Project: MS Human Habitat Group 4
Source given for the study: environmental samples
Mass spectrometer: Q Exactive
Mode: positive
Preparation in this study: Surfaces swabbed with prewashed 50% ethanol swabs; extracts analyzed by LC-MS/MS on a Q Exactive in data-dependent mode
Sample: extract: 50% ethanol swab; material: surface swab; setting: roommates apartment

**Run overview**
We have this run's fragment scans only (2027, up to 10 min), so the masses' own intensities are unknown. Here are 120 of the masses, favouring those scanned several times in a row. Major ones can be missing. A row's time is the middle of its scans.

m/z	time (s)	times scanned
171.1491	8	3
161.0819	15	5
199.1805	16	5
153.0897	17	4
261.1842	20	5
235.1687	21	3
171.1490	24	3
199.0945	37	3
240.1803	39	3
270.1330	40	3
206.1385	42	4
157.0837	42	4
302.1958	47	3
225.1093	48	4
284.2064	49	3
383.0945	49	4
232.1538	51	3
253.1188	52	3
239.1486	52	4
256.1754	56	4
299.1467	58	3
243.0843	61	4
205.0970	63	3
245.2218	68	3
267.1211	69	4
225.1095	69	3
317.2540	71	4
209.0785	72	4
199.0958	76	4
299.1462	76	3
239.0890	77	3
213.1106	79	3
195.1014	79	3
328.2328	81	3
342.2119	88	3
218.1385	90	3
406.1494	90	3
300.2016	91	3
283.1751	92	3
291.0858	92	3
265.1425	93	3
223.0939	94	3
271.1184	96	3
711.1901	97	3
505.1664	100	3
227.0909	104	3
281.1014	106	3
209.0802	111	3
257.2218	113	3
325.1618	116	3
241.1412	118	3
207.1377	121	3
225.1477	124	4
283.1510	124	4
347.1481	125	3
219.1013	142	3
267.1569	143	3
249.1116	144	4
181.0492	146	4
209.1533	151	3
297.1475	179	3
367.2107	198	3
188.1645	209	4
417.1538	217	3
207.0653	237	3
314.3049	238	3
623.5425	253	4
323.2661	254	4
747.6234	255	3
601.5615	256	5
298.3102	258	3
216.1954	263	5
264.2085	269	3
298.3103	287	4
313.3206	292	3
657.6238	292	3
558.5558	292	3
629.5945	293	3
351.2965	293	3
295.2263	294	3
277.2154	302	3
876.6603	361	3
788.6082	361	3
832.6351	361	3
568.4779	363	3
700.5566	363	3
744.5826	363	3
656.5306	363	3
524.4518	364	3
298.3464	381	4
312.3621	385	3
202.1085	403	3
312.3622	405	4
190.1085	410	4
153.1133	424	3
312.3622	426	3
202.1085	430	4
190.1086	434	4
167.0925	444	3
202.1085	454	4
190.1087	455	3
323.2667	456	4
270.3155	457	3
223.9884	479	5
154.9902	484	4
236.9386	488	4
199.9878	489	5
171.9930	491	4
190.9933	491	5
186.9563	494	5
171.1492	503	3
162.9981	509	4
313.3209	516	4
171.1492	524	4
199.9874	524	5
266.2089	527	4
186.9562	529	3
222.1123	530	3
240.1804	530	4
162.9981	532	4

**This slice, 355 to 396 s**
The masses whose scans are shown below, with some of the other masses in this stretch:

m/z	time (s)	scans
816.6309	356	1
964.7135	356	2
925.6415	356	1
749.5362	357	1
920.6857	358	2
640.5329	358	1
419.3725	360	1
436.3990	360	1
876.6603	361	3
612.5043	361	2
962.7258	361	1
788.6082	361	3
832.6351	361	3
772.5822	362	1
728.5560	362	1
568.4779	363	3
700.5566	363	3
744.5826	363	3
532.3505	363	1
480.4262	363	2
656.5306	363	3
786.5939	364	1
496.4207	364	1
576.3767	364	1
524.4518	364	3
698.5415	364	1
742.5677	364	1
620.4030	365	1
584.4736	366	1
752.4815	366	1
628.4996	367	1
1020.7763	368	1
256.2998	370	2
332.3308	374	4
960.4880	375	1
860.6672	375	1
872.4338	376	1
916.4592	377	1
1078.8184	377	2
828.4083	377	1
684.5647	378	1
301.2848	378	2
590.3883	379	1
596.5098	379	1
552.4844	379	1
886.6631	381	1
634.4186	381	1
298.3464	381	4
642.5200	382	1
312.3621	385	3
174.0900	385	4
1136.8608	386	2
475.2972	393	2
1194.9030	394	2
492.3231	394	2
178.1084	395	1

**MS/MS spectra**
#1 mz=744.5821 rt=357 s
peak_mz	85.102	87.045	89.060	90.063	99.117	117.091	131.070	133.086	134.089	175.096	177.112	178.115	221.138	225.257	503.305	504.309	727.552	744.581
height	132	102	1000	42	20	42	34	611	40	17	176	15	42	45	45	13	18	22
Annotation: Tentatively CCCCCCCCCCCCCCCCOCCOCCOCCOCCOCCOCCOCCOCCOCCOCCOCCO or a related isomer (C38H78O12, [M+NH4]+). Estimated probability 0.62. Likely class: Organooxygen compounds.
Peak formulas, by exact mass:
85.102 C6H13+
87.045 C4H7O2+
89.060 C4H9O2+
117.091 C6H13O2+
133.086 C6H13O3+
177.112 C8H17O4+
221.138 C10H21O5+
225.257 C16H33+
503.305 C22H47O12+
744.581 C38H82NO12+ precursor

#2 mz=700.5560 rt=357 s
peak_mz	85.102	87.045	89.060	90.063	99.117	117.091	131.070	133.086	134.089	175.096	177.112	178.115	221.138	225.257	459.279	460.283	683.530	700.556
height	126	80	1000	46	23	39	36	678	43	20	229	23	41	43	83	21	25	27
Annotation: Tentatively CCCCCCCCCCCCCCCCOCCOCCOCCOCCOCCOCCOCCOCCOCCOCCO or a related isomer (C36H74O11, [M+NH4]+). Estimated probability 0.50.
Peak formulas, by exact mass:
85.102 C6H13+
87.045 C4H7O2+
89.060 C4H9O2+
133.086 C6H13O3+
177.112 C8H17O4+
221.138 C10H21O5+
225.257 C16H33+
459.279 C20H43O11+
700.556 C36H78NO11+ precursor

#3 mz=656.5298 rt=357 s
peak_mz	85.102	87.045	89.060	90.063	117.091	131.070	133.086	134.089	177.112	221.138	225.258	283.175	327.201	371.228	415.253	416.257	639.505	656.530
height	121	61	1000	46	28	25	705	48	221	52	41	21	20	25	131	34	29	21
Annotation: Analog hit: Polidocanol | CCCCCCCCCCCCOCCOCCOCCOCCOCCOCCOCCOCCOCCO | [M+NH4]+ | delta +56.0626 | +C4H8. 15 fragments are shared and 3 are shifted. Likely C34H70O10, observed as [M+NH4]+. Most simply C4H8 more (longer chain), position undetermined. The link is tentative.
Peak formulas, by exact mass:
85.102 C6H13+
87.045 C4H7O2+
117.091 C6H13O2+
131.070 C6H11O3+
225.258 C16H33+
283.175 C12H27O7+
327.201 C14H31O8+
371.228 C16H35O9+
415.253 C18H39O10+
639.505 C34H71O10+
656.530 C34H74NO10+ precursor

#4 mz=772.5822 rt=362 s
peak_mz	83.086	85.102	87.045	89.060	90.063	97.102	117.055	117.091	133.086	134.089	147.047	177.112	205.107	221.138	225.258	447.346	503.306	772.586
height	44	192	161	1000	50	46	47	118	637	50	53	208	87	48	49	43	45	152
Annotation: Low-mass fragments fit 133.086 C6H13O3+, 117.091 C6H13O2+, 89.060 C4H9O2+, 87.045 C4H7O2+, 85.102 C6H13+. Commonly read as 133.086 (polyethylene glycol unit), 89.060 (polyethylene glycol unit), though other structures fit.

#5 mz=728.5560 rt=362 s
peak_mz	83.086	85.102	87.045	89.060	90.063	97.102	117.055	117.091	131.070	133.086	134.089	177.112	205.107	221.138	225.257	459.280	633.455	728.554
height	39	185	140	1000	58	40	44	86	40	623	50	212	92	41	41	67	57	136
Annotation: Ion formula probably C41H79NO7P+. This spectrum alone may not be enough to confirm it. Estimated probability 0.52.
Peak formulas, by exact mass:
85.102 C6H13+
87.045 C4H7O2+
117.055 C5H9O3+
117.091 C6H13O2+
131.070 C6H11O3+
225.257 C16H33+
728.554 C41H79NO7P+ precursor

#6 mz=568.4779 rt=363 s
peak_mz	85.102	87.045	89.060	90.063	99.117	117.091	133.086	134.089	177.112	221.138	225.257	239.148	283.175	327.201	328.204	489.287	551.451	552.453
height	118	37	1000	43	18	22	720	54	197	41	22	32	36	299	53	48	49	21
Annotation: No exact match. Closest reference: Polidocanol, CCCCCCCCCCCCOCCOCCOCCOCCOCCOCCOCCOCCOCCO ([M+NH4]+ 600.4681), shifted by -31.9898 (-O2). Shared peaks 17, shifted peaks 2. Formula C30H62O8, [M+NH4]+. Treat the relationship as a lead only.
Peak formulas, by exact mass:
85.102 C6H13+
87.045 C4H7O2+
99.117 C7H15+
117.091 C6H13O2+
225.257 C16H33+
239.148 C10H23O6+
283.175 C12H27O7+
327.201 C14H31O8+
551.451 C30H63O8+

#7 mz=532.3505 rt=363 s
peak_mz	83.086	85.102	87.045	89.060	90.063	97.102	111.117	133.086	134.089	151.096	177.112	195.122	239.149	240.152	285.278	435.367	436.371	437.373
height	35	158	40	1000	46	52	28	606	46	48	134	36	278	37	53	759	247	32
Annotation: Tentatively CCCCCCCCCCCCCCOCCOCCOCCOCCOCCOS(=O)(=O)O or a related isomer (C24H50O9S, [M+NH4]+). Estimated probability 0.59.
Peak formulas, by exact mass:
85.102 C6H13+
87.045 C4H7O2+
89.060 C4H9O2+
97.102 C7H13+
133.086 C6H13O3+
151.096 C6H15O4+
177.112 C8H17O4+
239.149 C10H23O6+
285.278 C18H37O2+
435.367 C24H51O6+

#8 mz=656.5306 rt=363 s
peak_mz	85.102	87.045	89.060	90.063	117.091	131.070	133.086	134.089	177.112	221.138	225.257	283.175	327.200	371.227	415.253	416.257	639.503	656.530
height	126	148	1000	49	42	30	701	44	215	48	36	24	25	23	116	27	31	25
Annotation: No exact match. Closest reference: Polidocanol, CCCCCCCCCCCCOCCOCCOCCOCCOCCOCCOCCOCCOCCO ([M+NH4]+ 600.4681), shifted by +56.0626 (+C4H8). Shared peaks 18, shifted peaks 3. Formula C34H70O10, [M+NH4]+. The scaffold is a hypothesis.
Peak formulas, by exact mass:
85.102 C6H13+
87.045 C4H7O2+
117.091 C6H13O2+
131.070 C6H11O3+
225.257 C16H33+
283.175 C12H27O7+
327.200 C14H31O8+
371.227 C16H35O9+
415.253 C18H39O10+
639.503 C34H71O10+
656.530 C34H74NO10+ precursor

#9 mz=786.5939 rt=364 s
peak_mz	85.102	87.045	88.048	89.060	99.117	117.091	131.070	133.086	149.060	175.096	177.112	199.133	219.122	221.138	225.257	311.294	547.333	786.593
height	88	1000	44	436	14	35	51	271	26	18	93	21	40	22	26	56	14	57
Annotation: Tentatively CCCCCCCCCCCCCCCCCC(=O)OCCOCCOCCOCCOCCOCCOCCOCCOCCOCCOCCO or a related isomer (C40H80O13, [M+NH4]+). This scan alone may not settle the call. Estimated probability 0.57.
Peak formulas, by exact mass:
85.102 C6H13+
87.045 C4H7O2+
89.060 C4H9O2+
131.070 C6H11O3+
133.086 C6H13O3+
177.112 C8H17O4+
311.294 C20H39O2+
786.593 C40H84NO13+ precursor

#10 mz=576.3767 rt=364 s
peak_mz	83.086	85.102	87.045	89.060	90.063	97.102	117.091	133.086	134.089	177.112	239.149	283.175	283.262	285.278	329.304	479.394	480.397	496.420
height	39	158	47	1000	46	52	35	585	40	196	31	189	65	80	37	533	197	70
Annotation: Tentatively CCCCCCCCCCCCCCOCCOCCOCCOCCOCCOCCOS(=O)(=O)O or a related isomer (C26H54O10S, [M+NH4]+). Estimated probability 0.54.
Peak formulas, by exact mass:
85.102 C6H13+
87.045 C4H7O2+
89.060 C4H9O2+
97.102 C7H13+
133.086 C6H13O3+
177.112 C8H17O4+
283.175 C12H27O7+
283.262 C18H35O2+
285.278 C18H37O2+
479.394 C26H55O7+

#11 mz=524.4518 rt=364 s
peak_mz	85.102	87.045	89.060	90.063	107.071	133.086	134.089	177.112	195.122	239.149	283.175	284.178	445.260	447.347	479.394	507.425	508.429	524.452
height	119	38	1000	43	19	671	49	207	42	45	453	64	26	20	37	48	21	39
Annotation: Tentatively CCCCCCCCCCCCCCCCOCCOCCOCCOCCOCCOCCO or a related isomer (C28H58O7, [M+NH4]+). Estimated probability 0.57.
Peak formulas, by exact mass:
85.102 C6H13+
195.122 C8H19O5+
239.149 C10H23O6+
283.175 C12H27O7+
507.425 C28H59O7+
524.452 C28H62NO7+ precursor

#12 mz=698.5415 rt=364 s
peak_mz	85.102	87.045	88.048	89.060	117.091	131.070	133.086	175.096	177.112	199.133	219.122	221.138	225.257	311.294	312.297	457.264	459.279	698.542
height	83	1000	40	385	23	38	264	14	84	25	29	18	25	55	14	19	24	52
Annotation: Tentatively CCCCCCCCCCCCCCCCCC(=O)OCCOCCOCCOCCOCCOCCOCCOCCOCCO or a related isomer (C36H72O11, [M+NH4]+). This scan alone may not settle the call. Estimated probability 0.52.
Peak formulas, by exact mass:
85.102 C6H13+
87.045 C4H7O2+
89.060 C4H9O2+
133.086 C6H13O3+
177.112 C8H17O4+
311.294 C20H39O2+
698.542 C36H76NO11+ precursor

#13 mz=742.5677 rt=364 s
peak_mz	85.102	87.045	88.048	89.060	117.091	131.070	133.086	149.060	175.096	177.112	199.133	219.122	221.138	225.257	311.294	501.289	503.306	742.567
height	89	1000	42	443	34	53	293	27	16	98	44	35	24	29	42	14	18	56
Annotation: Ion formula probably C38H80NO12+. This ion alone may not settle the call. Estimated probability 0.57.
Peak formulas, by exact mass:
85.102 C6H13+
87.045 C4H7O2+
89.060 C4H9O2+
131.070 C6H11O3+
133.086 C6H13O3+
177.112 C8H17O4+
199.133 C11H19O3+
311.294 C20H39O2+
742.567 C38H80NO12+ precursor

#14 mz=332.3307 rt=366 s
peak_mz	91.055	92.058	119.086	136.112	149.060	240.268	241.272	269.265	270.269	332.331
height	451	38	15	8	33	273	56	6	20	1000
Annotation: Ion formula C23H42N+; adduct and structure open. Estimated probability 1.00.
Peak formulas, by exact mass:
91.055 C7H7+
240.268 C16H34N+
332.331 C23H42N+ precursor

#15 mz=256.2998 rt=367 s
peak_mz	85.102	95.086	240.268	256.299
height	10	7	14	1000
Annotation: Ion formula C17H38N+; adduct and structure open. Estimated probability 0.99.
Peak formulas, by exact mass:
85.102 C6H13+
240.268 C16H34N+
256.299 C17H38N+ precursor

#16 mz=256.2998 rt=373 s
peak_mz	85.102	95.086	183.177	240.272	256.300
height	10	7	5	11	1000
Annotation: Ion formula probably C17H38N+.

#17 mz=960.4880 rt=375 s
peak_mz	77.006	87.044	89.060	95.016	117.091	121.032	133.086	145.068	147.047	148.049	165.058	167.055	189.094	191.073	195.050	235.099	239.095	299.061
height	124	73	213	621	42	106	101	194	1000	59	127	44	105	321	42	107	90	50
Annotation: Low-mass fragments fit 133.086 C6H13O3+, 89.060 C4H9O2+, 87.044 C4H7O2+. Commonly read as 89.060 (polyethylene glycol unit), though other structures fit.

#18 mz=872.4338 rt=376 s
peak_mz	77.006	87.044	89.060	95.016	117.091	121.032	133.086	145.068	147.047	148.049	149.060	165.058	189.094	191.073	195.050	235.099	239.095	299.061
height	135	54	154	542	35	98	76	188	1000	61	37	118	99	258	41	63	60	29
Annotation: Low-mass fragments fit 133.086 C6H13O3+, 89.060 C4H9O2+, 87.044 C4H7O2+. Commonly read as 89.060 (polyethylene glycol unit), though other structures fit.

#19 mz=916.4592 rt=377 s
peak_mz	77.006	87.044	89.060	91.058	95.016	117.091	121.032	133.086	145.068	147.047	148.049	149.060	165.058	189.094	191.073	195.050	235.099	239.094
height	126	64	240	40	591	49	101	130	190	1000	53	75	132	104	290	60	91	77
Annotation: Low-mass fragments fit 133.086 C6H13O3+, 89.060 C4H9O2+, 87.044 C4H7O2+. Commonly read as 89.060 (polyethylene glycol unit), though other structures fit.

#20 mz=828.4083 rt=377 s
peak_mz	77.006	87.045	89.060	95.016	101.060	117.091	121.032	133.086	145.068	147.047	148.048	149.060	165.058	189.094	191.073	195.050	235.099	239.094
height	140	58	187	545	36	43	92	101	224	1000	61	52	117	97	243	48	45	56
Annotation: Low-mass fragments fit 133.086 C6H13O3+, 89.060 C4H9O2+, 87.045 C4H7O2+. Commonly read as 89.060 (polyethylene glycol unit), though other structures fit.

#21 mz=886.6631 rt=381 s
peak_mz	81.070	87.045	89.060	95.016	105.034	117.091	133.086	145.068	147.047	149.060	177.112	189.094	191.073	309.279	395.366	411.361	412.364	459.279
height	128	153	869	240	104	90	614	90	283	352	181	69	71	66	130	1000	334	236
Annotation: Low-mass fragments fit 133.086 C6H13O3+, 117.091 C6H13O2+, 89.060 C4H9O2+, 81.070 C6H9+. Commonly read as 133.086 (polyethylene glycol unit), 89.060 (polyethylene glycol unit), though other structures fit.

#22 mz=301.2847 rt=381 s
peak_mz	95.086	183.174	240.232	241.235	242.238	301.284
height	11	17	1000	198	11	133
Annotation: Likely lauramidopropyl dimethylamine oxide, CCCCCCCCCCCC(=O)NCCC[N+](C)(C)[O-] or a close isomer (C17H36N2O2, [M+H]+). Estimated probability 0.76.
Peak formulas, by exact mass:
240.232 C15H30NO+
301.284 C17H37N2O2+ precursor

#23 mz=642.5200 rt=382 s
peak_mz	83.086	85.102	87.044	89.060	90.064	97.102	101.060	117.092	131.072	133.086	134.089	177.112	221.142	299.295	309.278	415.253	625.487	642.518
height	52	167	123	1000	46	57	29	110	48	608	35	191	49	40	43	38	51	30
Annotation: Low-mass fragments fit 133.086 C6H13O3+, 97.102 C7H13+, 89.060 C4H9O2+, 87.044 C4H7O2+, 85.102 C6H13+, 83.086 C6H11+. Commonly read as 133.086 (polyethylene glycol unit), 89.060 (polyethylene glycol unit), though other structures fit.

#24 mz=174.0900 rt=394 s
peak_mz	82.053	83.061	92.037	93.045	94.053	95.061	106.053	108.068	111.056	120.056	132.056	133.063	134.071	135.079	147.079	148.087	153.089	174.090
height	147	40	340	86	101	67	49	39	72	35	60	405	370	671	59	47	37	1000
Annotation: Low-mass fragments fit 134.071 C7H8N3+, 132.056 C7H6N3+, 120.056 C6H6N3+.

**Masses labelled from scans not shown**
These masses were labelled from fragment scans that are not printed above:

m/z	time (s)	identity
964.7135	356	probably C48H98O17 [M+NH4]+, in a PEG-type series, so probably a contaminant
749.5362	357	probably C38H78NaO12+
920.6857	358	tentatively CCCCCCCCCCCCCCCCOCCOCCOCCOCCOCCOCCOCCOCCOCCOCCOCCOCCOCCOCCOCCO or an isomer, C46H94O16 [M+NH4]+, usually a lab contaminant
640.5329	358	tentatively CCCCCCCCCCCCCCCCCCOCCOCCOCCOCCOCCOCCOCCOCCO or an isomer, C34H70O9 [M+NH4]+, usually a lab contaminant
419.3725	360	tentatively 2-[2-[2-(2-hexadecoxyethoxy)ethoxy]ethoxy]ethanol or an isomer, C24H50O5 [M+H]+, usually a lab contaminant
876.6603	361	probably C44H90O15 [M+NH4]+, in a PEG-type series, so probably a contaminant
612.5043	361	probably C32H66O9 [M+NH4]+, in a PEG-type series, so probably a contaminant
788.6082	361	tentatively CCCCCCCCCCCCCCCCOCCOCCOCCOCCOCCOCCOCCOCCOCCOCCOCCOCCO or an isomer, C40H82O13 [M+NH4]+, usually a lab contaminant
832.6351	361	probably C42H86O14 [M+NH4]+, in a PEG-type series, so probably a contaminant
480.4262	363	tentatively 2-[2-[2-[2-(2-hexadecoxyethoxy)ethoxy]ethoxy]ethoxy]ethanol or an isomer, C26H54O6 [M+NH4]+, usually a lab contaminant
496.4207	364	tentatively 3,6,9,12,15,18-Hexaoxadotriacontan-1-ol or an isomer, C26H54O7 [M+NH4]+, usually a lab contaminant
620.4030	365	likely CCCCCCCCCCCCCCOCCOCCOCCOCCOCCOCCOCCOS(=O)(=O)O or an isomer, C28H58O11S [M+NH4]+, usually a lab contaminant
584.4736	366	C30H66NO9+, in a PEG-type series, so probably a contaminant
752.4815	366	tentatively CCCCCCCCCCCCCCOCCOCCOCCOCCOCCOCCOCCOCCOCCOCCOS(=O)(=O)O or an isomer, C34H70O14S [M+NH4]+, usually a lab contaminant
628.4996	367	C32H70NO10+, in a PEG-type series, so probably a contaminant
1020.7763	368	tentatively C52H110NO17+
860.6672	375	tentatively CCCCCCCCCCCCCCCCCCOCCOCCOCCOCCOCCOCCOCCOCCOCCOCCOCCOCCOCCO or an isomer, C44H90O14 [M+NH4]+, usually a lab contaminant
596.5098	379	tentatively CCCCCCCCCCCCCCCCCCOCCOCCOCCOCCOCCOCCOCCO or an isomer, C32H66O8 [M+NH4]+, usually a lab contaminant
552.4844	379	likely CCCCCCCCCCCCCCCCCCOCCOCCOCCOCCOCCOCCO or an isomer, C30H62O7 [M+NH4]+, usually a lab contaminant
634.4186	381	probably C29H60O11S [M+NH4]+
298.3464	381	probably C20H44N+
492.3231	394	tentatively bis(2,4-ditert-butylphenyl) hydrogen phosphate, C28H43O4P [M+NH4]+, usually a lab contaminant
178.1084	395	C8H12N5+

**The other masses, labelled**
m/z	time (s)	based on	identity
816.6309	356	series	likely an ethoxylated polymer, in a series with steps of C2H4O
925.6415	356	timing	probably [M+Na]+ of the molecule that gives 920.6857 (C46H94O16), usually a lab contaminant
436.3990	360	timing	probably [M+NH4]+ of the molecule that gives 419.3725 (C24H50O5), usually a lab contaminant
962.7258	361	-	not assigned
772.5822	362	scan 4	not assigned
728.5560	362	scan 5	tentatively C41H79NO7P+
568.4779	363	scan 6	probably C30H62O8 [M+NH4]+, in a PEG-type series, so probably a contaminant
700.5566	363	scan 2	tentatively CCCCCCCCCCCCCCCCOCCOCCOCCOCCOCCOCCOCCOCCOCCOCCO or an isomer, C36H74O11 [M+NH4]+, usually a lab contaminant
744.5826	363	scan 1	tentatively CCCCCCCCCCCCCCCCOCCOCCOCCOCCOCCOCCOCCOCCOCCOCCOCCO or an isomer, C38H78O12 [M+NH4]+, usually a lab contaminant
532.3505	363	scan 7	tentatively CCCCCCCCCCCCCCOCCOCCOCCOCCOCCOS(=O)(=O)O or an isomer, C24H50O9S [M+NH4]+, usually a lab contaminant
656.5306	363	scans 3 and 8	probably C34H70O10 [M+NH4]+, in a PEG-type series, so probably a contaminant
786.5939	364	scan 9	tentatively CCCCCCCCCCCCCCCCCC(=O)OCCOCCOCCOCCOCCOCCOCCOCCOCCOCCOCCO or an isomer, C40H80O13 [M+NH4]+, usually a lab contaminant
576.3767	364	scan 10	tentatively CCCCCCCCCCCCCCOCCOCCOCCOCCOCCOCCOS(=O)(=O)O or an isomer, C26H54O10S [M+NH4]+, usually a lab contaminant
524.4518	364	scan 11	tentatively CCCCCCCCCCCCCCCCOCCOCCOCCOCCOCCOCCO or an isomer, C28H58O7 [M+NH4]+, usually a lab contaminant
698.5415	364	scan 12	tentatively CCCCCCCCCCCCCCCCCC(=O)OCCOCCOCCOCCOCCOCCOCCOCCOCCO or an isomer, C36H72O11 [M+NH4]+, usually a lab contaminant
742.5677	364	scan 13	tentatively C38H80NO12+
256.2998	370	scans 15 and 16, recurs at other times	C17H38N+ (perhaps background, or a peak's tail)
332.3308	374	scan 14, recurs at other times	C23H42N+ (perhaps background, or a peak's tail)
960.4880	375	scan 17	not assigned
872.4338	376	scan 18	not assigned
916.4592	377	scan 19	not assigned
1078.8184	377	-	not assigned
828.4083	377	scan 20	not assigned
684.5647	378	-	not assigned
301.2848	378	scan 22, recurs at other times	likely lauramidopropyl dimethylamine oxide or an isomer, C17H36N2O2 [M+H]+, usually a lab contaminant (perhaps background, or a peak's tail)
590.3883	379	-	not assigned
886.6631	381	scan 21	not assigned
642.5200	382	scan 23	not assigned
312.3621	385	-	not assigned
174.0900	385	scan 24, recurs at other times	not assigned (perhaps background, or a peak's tail)
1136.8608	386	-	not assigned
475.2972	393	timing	probably [M+H]+ of the molecule that gives 492.3231 (C28H43O4P), usually a lab contaminant
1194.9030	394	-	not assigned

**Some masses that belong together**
- At 358 s, 2 masses probably come from one molecule, tentatively CCCCCCCCCCCCCCCCOCCOCCOCCOCCOCCOCCOCCOCCOCCOCCOCCOCCOCCOCCOCCO or an isomer (C46H94O16), usually a lab contaminant: 920.6857 [M+NH4]+ and 925.6415 [M+Na]+.
- At 360 s, 2 masses probably come from one molecule, tentatively 2-[2-[2-(2-hexadecoxyethoxy)ethoxy]ethoxy]ethanol or an isomer (C24H50O5), usually a lab contaminant: 419.3725 [M+H]+ and 436.3990 [M+NH4]+.
- At 394 s, 2 masses probably come from one molecule, tentatively bis(2,4-ditert-butylphenyl) hydrogen phosphate (C28H43O4P), usually a lab contaminant: 492.3231 [M+NH4]+ and 475.2972 [M+H]+.